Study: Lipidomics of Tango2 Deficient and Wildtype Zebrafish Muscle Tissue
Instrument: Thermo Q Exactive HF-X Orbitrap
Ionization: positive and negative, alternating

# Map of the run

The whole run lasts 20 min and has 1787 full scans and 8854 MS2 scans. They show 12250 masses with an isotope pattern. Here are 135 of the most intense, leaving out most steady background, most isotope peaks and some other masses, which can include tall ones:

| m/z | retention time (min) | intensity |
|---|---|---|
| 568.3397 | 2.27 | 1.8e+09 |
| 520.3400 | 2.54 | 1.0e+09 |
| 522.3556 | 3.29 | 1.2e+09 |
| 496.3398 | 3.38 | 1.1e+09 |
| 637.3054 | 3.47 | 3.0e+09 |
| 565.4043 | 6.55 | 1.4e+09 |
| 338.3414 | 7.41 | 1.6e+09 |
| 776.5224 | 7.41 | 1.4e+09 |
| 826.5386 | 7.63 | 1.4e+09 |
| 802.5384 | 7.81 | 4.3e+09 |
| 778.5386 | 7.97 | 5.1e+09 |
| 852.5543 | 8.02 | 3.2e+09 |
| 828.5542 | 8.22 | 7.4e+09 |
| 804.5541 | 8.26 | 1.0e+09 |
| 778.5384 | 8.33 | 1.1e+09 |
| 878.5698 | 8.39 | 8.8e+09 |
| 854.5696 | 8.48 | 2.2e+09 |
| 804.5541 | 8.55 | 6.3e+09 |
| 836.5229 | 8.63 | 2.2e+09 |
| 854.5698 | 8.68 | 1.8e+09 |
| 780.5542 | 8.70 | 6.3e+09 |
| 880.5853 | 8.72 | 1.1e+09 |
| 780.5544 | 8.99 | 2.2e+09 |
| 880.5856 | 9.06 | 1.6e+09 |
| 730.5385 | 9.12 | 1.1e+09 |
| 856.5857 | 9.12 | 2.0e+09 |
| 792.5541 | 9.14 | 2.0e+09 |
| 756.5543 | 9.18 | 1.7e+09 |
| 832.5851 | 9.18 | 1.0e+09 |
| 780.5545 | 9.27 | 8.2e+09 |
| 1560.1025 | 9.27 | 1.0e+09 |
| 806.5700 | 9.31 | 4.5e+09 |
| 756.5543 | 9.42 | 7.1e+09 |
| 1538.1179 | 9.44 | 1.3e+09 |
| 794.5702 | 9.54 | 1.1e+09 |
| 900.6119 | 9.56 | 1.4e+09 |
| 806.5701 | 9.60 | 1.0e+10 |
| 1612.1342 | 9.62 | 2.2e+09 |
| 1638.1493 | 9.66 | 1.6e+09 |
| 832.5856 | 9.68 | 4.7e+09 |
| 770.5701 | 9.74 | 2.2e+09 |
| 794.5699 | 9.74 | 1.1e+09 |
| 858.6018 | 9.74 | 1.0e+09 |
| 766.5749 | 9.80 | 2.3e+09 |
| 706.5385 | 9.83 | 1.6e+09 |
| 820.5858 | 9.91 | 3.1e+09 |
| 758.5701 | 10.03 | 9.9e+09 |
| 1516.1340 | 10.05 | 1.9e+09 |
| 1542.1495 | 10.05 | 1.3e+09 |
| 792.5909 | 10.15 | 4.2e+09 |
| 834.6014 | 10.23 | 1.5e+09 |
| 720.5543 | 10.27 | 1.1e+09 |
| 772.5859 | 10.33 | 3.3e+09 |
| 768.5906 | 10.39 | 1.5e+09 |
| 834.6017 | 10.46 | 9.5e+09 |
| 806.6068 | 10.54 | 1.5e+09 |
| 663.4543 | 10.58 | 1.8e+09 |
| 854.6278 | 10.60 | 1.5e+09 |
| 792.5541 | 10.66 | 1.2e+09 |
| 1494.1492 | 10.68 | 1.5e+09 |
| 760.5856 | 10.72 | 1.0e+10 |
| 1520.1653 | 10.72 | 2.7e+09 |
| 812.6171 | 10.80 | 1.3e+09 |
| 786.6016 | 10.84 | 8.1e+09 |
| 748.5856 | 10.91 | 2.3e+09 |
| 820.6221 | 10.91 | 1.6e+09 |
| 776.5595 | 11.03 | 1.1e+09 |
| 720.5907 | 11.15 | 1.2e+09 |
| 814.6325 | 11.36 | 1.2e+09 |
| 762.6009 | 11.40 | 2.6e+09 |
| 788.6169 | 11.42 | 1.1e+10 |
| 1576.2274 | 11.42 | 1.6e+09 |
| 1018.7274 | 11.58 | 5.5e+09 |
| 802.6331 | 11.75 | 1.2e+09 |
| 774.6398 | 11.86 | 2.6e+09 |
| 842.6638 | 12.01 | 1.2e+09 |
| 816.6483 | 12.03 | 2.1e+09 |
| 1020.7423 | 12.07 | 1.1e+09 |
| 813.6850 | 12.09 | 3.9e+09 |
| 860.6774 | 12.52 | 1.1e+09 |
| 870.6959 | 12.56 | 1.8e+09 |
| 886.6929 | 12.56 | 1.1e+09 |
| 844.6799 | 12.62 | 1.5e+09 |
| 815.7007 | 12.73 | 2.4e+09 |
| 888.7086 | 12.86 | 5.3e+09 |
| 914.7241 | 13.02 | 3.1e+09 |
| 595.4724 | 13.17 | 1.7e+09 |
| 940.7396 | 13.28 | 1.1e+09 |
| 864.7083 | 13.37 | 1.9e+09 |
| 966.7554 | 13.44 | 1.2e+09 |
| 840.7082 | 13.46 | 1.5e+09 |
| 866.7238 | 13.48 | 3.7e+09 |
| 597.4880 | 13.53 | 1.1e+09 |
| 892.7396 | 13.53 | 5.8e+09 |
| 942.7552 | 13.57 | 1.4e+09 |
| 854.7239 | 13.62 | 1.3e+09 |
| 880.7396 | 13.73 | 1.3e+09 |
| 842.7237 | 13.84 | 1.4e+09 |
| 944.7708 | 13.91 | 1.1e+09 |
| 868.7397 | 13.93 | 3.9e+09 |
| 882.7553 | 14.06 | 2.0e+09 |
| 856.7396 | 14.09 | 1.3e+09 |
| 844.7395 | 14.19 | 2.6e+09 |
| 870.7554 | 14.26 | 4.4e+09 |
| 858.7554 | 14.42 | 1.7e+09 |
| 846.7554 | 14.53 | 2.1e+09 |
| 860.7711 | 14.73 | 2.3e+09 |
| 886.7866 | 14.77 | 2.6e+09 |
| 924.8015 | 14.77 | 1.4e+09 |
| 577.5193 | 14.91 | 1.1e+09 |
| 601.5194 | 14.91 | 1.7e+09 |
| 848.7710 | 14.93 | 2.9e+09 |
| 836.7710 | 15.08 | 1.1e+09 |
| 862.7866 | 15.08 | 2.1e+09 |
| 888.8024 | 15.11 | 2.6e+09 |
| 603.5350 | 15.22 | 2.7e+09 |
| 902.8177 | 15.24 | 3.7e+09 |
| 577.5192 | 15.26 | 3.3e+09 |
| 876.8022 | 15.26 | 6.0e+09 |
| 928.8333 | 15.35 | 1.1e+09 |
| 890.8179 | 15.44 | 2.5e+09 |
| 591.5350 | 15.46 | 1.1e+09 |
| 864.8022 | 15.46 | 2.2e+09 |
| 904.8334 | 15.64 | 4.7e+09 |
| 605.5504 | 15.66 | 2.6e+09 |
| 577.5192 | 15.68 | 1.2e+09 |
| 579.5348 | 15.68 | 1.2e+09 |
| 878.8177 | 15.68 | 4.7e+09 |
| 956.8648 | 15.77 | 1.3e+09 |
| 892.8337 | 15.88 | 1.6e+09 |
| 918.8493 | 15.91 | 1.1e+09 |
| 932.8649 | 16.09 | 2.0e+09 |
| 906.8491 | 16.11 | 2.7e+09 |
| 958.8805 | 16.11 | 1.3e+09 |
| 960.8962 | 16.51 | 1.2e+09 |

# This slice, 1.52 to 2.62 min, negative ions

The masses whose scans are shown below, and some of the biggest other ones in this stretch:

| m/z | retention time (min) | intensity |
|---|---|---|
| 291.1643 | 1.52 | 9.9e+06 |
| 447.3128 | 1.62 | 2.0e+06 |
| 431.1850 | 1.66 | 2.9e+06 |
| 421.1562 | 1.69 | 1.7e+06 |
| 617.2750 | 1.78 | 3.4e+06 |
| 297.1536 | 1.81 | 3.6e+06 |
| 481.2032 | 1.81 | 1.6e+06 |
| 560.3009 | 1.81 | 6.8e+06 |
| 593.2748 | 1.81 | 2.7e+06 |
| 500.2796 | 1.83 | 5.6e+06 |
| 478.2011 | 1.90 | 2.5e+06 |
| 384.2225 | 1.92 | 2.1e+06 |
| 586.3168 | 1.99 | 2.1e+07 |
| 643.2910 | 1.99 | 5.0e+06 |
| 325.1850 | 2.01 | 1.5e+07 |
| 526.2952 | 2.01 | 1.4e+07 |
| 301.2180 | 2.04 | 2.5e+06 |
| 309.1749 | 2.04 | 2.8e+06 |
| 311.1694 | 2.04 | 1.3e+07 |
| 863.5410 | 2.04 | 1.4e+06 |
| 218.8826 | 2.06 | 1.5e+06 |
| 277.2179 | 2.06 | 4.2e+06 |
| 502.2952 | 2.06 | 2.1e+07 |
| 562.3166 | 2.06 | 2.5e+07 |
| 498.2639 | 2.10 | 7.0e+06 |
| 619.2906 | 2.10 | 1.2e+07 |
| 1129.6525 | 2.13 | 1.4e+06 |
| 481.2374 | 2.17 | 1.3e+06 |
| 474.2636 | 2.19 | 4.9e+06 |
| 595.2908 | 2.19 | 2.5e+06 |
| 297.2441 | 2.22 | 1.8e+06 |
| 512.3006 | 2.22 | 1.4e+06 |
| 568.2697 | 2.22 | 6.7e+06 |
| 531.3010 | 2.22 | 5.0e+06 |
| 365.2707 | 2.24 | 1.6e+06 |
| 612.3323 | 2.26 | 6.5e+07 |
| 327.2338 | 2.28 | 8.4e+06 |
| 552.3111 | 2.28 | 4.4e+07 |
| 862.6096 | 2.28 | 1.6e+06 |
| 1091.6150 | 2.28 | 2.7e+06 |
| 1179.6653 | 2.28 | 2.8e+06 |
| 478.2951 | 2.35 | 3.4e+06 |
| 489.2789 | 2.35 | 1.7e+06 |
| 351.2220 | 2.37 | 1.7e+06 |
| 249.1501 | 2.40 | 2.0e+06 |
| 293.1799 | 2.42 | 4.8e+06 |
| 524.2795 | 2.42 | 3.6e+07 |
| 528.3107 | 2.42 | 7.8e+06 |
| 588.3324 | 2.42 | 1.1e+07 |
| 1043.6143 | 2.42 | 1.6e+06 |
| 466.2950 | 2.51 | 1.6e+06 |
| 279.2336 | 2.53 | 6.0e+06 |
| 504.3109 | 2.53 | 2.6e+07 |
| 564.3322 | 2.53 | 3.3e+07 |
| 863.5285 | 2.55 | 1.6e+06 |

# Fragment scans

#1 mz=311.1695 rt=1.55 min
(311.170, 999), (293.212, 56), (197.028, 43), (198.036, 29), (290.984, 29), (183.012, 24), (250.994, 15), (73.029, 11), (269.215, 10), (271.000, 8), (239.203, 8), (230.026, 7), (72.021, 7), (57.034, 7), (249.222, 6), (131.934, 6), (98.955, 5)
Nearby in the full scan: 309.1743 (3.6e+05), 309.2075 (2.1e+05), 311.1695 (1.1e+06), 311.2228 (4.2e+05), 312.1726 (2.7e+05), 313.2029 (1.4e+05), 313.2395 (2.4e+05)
Ion C17H27O3S-, likely [M-H]- of C17H28O3S; structure open.

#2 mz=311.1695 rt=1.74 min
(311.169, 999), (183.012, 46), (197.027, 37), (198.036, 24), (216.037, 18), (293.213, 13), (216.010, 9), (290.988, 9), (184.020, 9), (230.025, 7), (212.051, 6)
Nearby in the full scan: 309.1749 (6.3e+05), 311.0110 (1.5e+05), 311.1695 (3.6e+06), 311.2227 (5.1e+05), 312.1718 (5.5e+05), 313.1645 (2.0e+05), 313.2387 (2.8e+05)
Composition C17H27O3S-; not identified further. A better scan would help confirm this.

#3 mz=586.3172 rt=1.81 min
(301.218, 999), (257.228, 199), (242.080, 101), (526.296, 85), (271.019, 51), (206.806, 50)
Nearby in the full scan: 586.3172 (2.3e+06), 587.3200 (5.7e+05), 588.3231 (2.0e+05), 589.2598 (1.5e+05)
LPC 20:5, C28H48NO7P, [M+HCOO]-; lysophosphatidylcholine by its class-specific fragments.
Annotated peaks: 242.080 C11H14O6-•; 257.228 C19H29-; 301.218 C20H29O2-; 526.296 C27H45NO7P- (C2H4O2 lost)

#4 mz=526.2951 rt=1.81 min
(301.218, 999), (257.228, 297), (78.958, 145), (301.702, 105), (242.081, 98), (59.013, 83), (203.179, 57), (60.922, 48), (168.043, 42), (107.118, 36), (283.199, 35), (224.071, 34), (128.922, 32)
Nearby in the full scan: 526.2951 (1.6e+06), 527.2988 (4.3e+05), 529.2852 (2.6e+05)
Ion C27H45NO7P-, likely [M-H]- of C27H46NO7P; structure open. Class: Glycerophospholipids.
Annotated peaks: 168.043 C4H11NO4P-; 242.081 C7H17NO6P-; 257.228 C19H29-; 301.218 C20H29O2-
Candidates for C27H46NO7P [M-H]-, with the chance of each: CCC=CCC=CCC=CCC=CCC=CCCCC(=O)OCC(O)COP(=O)(O)OCCN(C)C (in silico): 0.15; none of these: 0.85

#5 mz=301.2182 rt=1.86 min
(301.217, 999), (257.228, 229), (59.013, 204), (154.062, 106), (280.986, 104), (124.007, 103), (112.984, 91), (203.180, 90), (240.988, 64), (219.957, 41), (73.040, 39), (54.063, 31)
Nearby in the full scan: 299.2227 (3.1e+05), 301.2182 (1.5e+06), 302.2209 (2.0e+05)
Comes out with scan 3, which has this ion among its fragments, so it may be a piece formed before the scan. Without that clue: Composition C20H29O2-; not identified further. Possibly formed in the source.

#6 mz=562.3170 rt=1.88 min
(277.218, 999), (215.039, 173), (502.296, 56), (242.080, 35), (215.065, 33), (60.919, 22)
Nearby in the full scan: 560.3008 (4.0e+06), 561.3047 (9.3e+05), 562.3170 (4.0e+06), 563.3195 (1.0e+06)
lysophosphatidylcholine; LPC 18:3; C26H48NO7P; [M+HCOO]-.
Annotated peaks: 277.218 C18H29O2-; 502.296 C25H45NO7P- (C2H4O2 lost)

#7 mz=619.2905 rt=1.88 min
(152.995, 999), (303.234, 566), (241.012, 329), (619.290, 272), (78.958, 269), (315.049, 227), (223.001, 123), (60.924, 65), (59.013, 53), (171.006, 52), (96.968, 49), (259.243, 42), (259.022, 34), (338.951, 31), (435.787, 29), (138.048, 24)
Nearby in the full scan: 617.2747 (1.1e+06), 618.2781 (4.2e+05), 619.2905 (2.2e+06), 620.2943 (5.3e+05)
lysophosphatidylinositol; LPI 20:4; C29H49O12P; [M-H]-.
Annotated peaks: 223.001 C6H8O7P-; 303.234 C20H31O2-; 315.049 C9H16O10P-; 619.290 C29H48O12P- precursor

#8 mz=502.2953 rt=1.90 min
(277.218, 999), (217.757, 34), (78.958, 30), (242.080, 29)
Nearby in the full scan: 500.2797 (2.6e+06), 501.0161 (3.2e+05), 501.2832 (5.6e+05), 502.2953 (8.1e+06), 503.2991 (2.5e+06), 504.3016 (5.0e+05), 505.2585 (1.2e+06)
Ion C25H45NO7P-, likely [M-H]- of C25H46NO7P; structure open. Class: Glycerophospholipids.
Annotated peaks: 277.218 C18H29O2-
Candidates for C25H46NO7P [M-H]-, with the chance of each: CCC=CCC=CCC=CCCCCCCCC(=O)OCC(O)COP(=O)(O)OCCN(C)C: 0.43; none of these: 0.57

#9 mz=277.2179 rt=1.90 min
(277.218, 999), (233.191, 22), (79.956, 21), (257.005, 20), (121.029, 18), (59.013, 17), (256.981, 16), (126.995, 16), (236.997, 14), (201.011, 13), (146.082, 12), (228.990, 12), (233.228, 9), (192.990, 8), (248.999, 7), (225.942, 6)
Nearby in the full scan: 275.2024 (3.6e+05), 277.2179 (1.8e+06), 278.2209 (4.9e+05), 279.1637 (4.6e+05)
Appears at about the same time as scan 6, whose fragments include this mass, so it may be a piece formed before the scan. From this scan alone: Ion formula probably C18H29O2-. Possibly formed in the source.

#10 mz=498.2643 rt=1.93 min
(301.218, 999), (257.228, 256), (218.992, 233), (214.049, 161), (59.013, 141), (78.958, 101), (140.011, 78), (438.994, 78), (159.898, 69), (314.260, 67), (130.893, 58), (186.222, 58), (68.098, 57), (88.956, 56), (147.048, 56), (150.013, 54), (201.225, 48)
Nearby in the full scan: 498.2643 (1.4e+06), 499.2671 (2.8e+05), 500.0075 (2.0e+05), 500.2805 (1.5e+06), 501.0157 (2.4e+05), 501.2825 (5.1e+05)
[M-H]- of LPE 20:5, C25H42NO7P (rule-based lipid annotation).
Annotated peaks: 214.049 C5H13NO6P-; 257.228 C19H29-; 301.218 C20H29O2- (C5H12NO5P lost)

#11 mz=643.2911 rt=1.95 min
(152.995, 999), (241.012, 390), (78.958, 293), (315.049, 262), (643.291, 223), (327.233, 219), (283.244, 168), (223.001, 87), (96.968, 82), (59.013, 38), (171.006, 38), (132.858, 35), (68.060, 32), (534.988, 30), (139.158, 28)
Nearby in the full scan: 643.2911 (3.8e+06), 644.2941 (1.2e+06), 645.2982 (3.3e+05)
Level 3: LPI 22:6 | C31H49O12P | [M-H]-. Double-bond position and branching are not determined.
Annotated peaks: 241.012 C6H10O8P-; 283.244 C21H31-; 327.233 C15H36O5P-; 643.291 C31H48O12P- precursor

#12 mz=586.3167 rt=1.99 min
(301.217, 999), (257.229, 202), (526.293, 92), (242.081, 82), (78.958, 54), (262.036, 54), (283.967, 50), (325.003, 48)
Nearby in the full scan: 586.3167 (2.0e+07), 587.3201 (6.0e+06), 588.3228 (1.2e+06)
[M+HCOO]- of LPC 20:5, C28H48NO7P (rule-based lipid annotation). Double-bond position and branching are not determined.
Annotated peaks: 242.081 C7H17NO6P-; 257.229 C19H29-; 262.036 C12H8NO6-

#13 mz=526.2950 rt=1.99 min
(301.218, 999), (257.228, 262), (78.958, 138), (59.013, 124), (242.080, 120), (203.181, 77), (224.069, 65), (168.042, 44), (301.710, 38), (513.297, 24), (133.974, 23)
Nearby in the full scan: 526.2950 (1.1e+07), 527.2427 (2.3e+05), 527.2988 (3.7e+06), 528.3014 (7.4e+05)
Ion C27H45NO7P-, likely [M-H]- of C27H46NO7P; structure open. Class: Glycerophospholipids.
Annotated peaks: 203.181 C15H23-; 224.069 C7H15NO5P-; 242.080 C7H17NO6P-; 257.228 C19H29-; 301.218 C20H29O2-
Candidates for C27H46NO7P [M-H]-, with the chance of each: CCC=CCC=CCC=CCC=CCC=CCCCC(=O)OCC(O)COP(=O)(O)OCCN(C)C (in silico): 0.15; none of these: 0.85

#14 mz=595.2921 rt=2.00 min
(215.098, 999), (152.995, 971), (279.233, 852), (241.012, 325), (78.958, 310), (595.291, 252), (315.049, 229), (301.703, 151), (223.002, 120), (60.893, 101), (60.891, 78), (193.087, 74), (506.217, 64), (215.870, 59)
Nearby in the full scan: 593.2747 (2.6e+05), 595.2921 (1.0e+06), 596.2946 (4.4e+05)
LPI 18:2, C27H49O12P, [M-H]-; lysophosphatidylinositol by its class-specific fragments.
Annotated peaks: 193.087 C11H13O3-; 223.002 C6H8O7P-; 241.012 C6H10O8P-; 279.233 C18H31O2-; 315.049 C9H16O10P-; 595.291 C27H48O12P- precursor

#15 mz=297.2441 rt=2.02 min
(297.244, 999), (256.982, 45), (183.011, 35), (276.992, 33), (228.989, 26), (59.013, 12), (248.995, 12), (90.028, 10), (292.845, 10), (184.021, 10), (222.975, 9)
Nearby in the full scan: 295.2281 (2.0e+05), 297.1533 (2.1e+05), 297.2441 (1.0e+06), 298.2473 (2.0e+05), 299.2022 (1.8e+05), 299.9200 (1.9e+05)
Ion formula probably C18H33O3-. A better scan would help confirm this.

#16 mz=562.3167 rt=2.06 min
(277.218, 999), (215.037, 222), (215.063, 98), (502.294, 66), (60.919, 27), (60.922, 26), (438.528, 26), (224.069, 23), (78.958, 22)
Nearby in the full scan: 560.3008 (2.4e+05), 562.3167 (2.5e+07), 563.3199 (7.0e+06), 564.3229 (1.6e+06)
Fragments are those of a lysophosphatidylcholine. Mass fits LPC 18:3, C26H48NO7P, as [M+HCOO]-. The chain is known only by its carbons and double bonds.
Annotated peaks: 215.037 C12H7O4-; 277.218 C18H29O2-; 502.294 C25H45NO7P- (C2H4O2 lost)

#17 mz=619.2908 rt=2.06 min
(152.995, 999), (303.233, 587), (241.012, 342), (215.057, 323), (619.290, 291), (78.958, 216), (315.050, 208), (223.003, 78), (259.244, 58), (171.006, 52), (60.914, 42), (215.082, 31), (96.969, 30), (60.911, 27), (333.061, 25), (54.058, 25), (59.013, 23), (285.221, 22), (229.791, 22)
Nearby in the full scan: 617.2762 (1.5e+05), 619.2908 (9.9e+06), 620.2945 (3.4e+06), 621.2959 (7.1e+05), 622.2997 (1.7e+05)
Level 3: LPI 20:4 | C29H49O12P | [M-H]-.
Annotated peaks: 215.057 C9H11O6-; 223.003 C6H8O7P-; 259.244 C19H31-; 303.233 C20H31O2-; 315.050 C9H16O10P-; 619.290 C29H48O12P- precursor

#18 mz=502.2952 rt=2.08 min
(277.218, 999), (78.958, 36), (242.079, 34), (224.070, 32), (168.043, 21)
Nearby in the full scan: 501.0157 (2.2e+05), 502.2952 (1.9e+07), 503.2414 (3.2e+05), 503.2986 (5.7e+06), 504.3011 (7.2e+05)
Ion C25H45NO7P-, likely [M-H]- of C25H46NO7P; structure open. Class: Glycerophospholipids.
Annotated peaks: 277.218 C18H29O2-
Candidates for C25H46NO7P [M-H]-, with the chance of each: CCC=CCC=CCC=CCCCCCCCC(=O)OCC(O)COP(=O)(O)OCCN(C)C: 0.43; none of these: 0.57

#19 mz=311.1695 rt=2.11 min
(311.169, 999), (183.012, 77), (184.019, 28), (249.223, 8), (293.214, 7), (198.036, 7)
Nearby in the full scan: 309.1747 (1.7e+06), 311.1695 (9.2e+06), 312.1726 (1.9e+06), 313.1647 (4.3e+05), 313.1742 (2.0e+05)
Composition C17H27O3S-; not identified further. A better scan would help confirm this.

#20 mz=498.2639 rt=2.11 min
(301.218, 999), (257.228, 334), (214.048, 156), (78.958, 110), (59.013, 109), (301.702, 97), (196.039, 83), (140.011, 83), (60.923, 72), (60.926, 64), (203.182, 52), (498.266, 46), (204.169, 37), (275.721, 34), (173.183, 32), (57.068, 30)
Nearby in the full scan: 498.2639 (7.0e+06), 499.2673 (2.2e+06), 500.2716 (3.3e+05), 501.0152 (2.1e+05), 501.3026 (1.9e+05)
LPE 20:5, C25H42NO7P, [M-H]-; lysophosphatidylethanolamine by its class-specific fragments.
Annotated peaks: 196.039 C5H11NO5P-; 203.182 C15H23-; 257.228 C19H29-; 301.218 C20H29O2- (C5H12NO5P lost); 498.266 C25H41NO7P- precursor

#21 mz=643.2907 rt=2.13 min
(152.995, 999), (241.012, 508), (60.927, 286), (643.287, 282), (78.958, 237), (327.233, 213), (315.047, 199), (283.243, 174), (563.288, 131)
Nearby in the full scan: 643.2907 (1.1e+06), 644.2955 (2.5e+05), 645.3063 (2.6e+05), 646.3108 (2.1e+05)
Fragments are those of a lysophosphatidylinositol. Mass fits LPI 22:6, C31H49O12P, as [M-H]-.
Annotated peaks: 327.233 C15H36O5P-; 643.287 C31H48O12P- precursor

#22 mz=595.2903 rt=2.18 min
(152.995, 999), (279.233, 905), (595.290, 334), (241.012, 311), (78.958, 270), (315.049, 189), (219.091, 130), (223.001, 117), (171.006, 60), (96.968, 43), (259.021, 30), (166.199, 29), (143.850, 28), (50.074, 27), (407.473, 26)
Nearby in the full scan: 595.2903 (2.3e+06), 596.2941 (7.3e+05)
Level 3: LPI 18:2 | C27H49O12P | [M-H]-.
Annotated peaks: 171.006 C3H8O6P-; 241.012 C6H10O8P-; 279.233 C18H31O2-; 315.049 C9H16O10P-; 595.290 C27H48O12P- precursor

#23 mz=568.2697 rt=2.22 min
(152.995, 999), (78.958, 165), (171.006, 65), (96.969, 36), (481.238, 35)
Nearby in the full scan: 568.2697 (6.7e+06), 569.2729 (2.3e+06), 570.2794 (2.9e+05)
Ranked ion formulas (unconfirmed): C27H42N3O8S-, score 0.17.

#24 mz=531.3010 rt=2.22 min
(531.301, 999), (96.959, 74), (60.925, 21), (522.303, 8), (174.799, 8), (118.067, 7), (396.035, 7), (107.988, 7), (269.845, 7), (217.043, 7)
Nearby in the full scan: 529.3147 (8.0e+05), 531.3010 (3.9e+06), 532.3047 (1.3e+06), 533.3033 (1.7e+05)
Ion formula probably C27H47O8S-.

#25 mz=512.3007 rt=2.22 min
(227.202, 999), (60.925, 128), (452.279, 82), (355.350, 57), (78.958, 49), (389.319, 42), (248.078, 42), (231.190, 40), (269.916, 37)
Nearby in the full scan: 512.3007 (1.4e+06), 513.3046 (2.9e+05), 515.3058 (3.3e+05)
Fragments are those of a lysophosphatidylcholine. Mass fits LPC 14:0, C22H46NO7P, as [M+HCOO]-.
Annotated peaks: 227.202 C14H27O2-; 452.279 C21H43NO7P- (C2H4O2 lost)

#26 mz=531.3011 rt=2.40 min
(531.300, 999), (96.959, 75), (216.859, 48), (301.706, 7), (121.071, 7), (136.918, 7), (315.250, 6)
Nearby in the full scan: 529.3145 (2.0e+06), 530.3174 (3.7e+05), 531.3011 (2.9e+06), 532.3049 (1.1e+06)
Ion formula probably C27H47O8S-.

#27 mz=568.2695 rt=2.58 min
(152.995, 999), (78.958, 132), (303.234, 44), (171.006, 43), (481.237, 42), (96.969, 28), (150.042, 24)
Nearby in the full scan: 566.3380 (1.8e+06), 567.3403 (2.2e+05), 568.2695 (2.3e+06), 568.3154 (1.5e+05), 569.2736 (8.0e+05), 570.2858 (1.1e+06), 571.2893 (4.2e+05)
Ranked ion formulas (unconfirmed): C27H42N3O8S-, score 0.18.

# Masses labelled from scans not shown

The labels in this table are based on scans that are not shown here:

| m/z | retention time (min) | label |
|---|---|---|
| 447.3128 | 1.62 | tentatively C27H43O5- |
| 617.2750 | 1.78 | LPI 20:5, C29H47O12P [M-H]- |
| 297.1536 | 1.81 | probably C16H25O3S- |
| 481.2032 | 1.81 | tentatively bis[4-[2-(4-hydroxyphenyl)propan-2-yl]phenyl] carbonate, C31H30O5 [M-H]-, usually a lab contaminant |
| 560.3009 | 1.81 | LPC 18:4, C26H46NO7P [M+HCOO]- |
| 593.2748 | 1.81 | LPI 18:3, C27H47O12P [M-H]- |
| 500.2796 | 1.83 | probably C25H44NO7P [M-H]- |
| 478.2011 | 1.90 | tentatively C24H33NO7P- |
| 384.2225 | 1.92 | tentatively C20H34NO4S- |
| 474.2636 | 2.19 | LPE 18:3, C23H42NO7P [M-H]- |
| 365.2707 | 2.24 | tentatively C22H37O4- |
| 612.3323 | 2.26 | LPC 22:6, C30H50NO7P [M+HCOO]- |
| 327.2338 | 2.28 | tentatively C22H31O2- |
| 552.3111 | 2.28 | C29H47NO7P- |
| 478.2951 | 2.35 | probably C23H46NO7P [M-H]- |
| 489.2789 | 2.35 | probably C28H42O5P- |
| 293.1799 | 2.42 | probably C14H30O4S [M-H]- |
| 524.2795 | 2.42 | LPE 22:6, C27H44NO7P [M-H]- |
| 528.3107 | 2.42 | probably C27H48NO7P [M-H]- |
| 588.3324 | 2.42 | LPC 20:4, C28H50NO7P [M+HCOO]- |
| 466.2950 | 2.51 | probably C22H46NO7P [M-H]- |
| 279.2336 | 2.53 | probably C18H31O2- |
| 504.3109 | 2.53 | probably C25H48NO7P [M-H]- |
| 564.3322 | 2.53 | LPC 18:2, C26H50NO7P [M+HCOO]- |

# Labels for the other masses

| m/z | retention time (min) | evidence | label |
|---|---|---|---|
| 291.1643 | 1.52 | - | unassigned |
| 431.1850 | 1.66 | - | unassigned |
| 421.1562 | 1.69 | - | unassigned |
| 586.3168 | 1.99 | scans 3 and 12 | LPC 20:5, C28H48NO7P [M+HCOO]- |
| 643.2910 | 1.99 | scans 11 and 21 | LPI 22:6, C31H49O12P [M-H]- |
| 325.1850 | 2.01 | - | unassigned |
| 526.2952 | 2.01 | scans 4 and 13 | probably C27H46NO7P [M-H]- |
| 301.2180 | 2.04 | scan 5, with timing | C20H29O2-, probably an in-source fragment of the molecule that gives 586.3168 (LPC 20:5) |
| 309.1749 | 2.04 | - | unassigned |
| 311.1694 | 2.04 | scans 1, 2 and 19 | probably C17H28O3S [M-H]- |
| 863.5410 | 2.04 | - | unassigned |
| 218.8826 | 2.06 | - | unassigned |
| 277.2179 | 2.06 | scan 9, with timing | C18H29O2-, probably an in-source fragment of the molecule that gives 562.3166 (LPC 18:3) |
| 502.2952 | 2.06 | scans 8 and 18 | probably C25H46NO7P [M-H]- |
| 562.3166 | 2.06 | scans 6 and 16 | LPC 18:3, C26H48NO7P [M+HCOO]- |
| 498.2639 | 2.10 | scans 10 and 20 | LPE 20:5, C25H42NO7P [M-H]- |
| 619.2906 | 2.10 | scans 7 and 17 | LPI 20:4, C29H49O12P [M-H]- |
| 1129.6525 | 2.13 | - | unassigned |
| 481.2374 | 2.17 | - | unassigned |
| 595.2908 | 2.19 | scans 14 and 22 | LPI 18:2, C27H49O12P [M-H]- |
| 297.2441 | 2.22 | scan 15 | tentatively C18H33O3- |
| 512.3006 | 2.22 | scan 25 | LPC 14:0, C22H46NO7P [M+HCOO]- |
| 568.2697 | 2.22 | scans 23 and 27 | unassigned |
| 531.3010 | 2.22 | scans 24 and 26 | tentatively C27H47O8S- |
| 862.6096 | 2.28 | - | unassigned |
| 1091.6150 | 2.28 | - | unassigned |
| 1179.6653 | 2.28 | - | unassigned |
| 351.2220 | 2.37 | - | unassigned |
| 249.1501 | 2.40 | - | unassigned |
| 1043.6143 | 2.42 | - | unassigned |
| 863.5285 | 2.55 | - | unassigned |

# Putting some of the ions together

- At 1.99 min, 2 masses probably come from one molecule, LPC 20:5 (C28H48NO7P): 586.3168 [M+HCOO]- and 301.2180 fragment.
- At 2.06 min, 2 masses probably come from one molecule, LPC 18:3 (C26H48NO7P): 562.3166 [M+HCOO]- and 277.2179 fragment.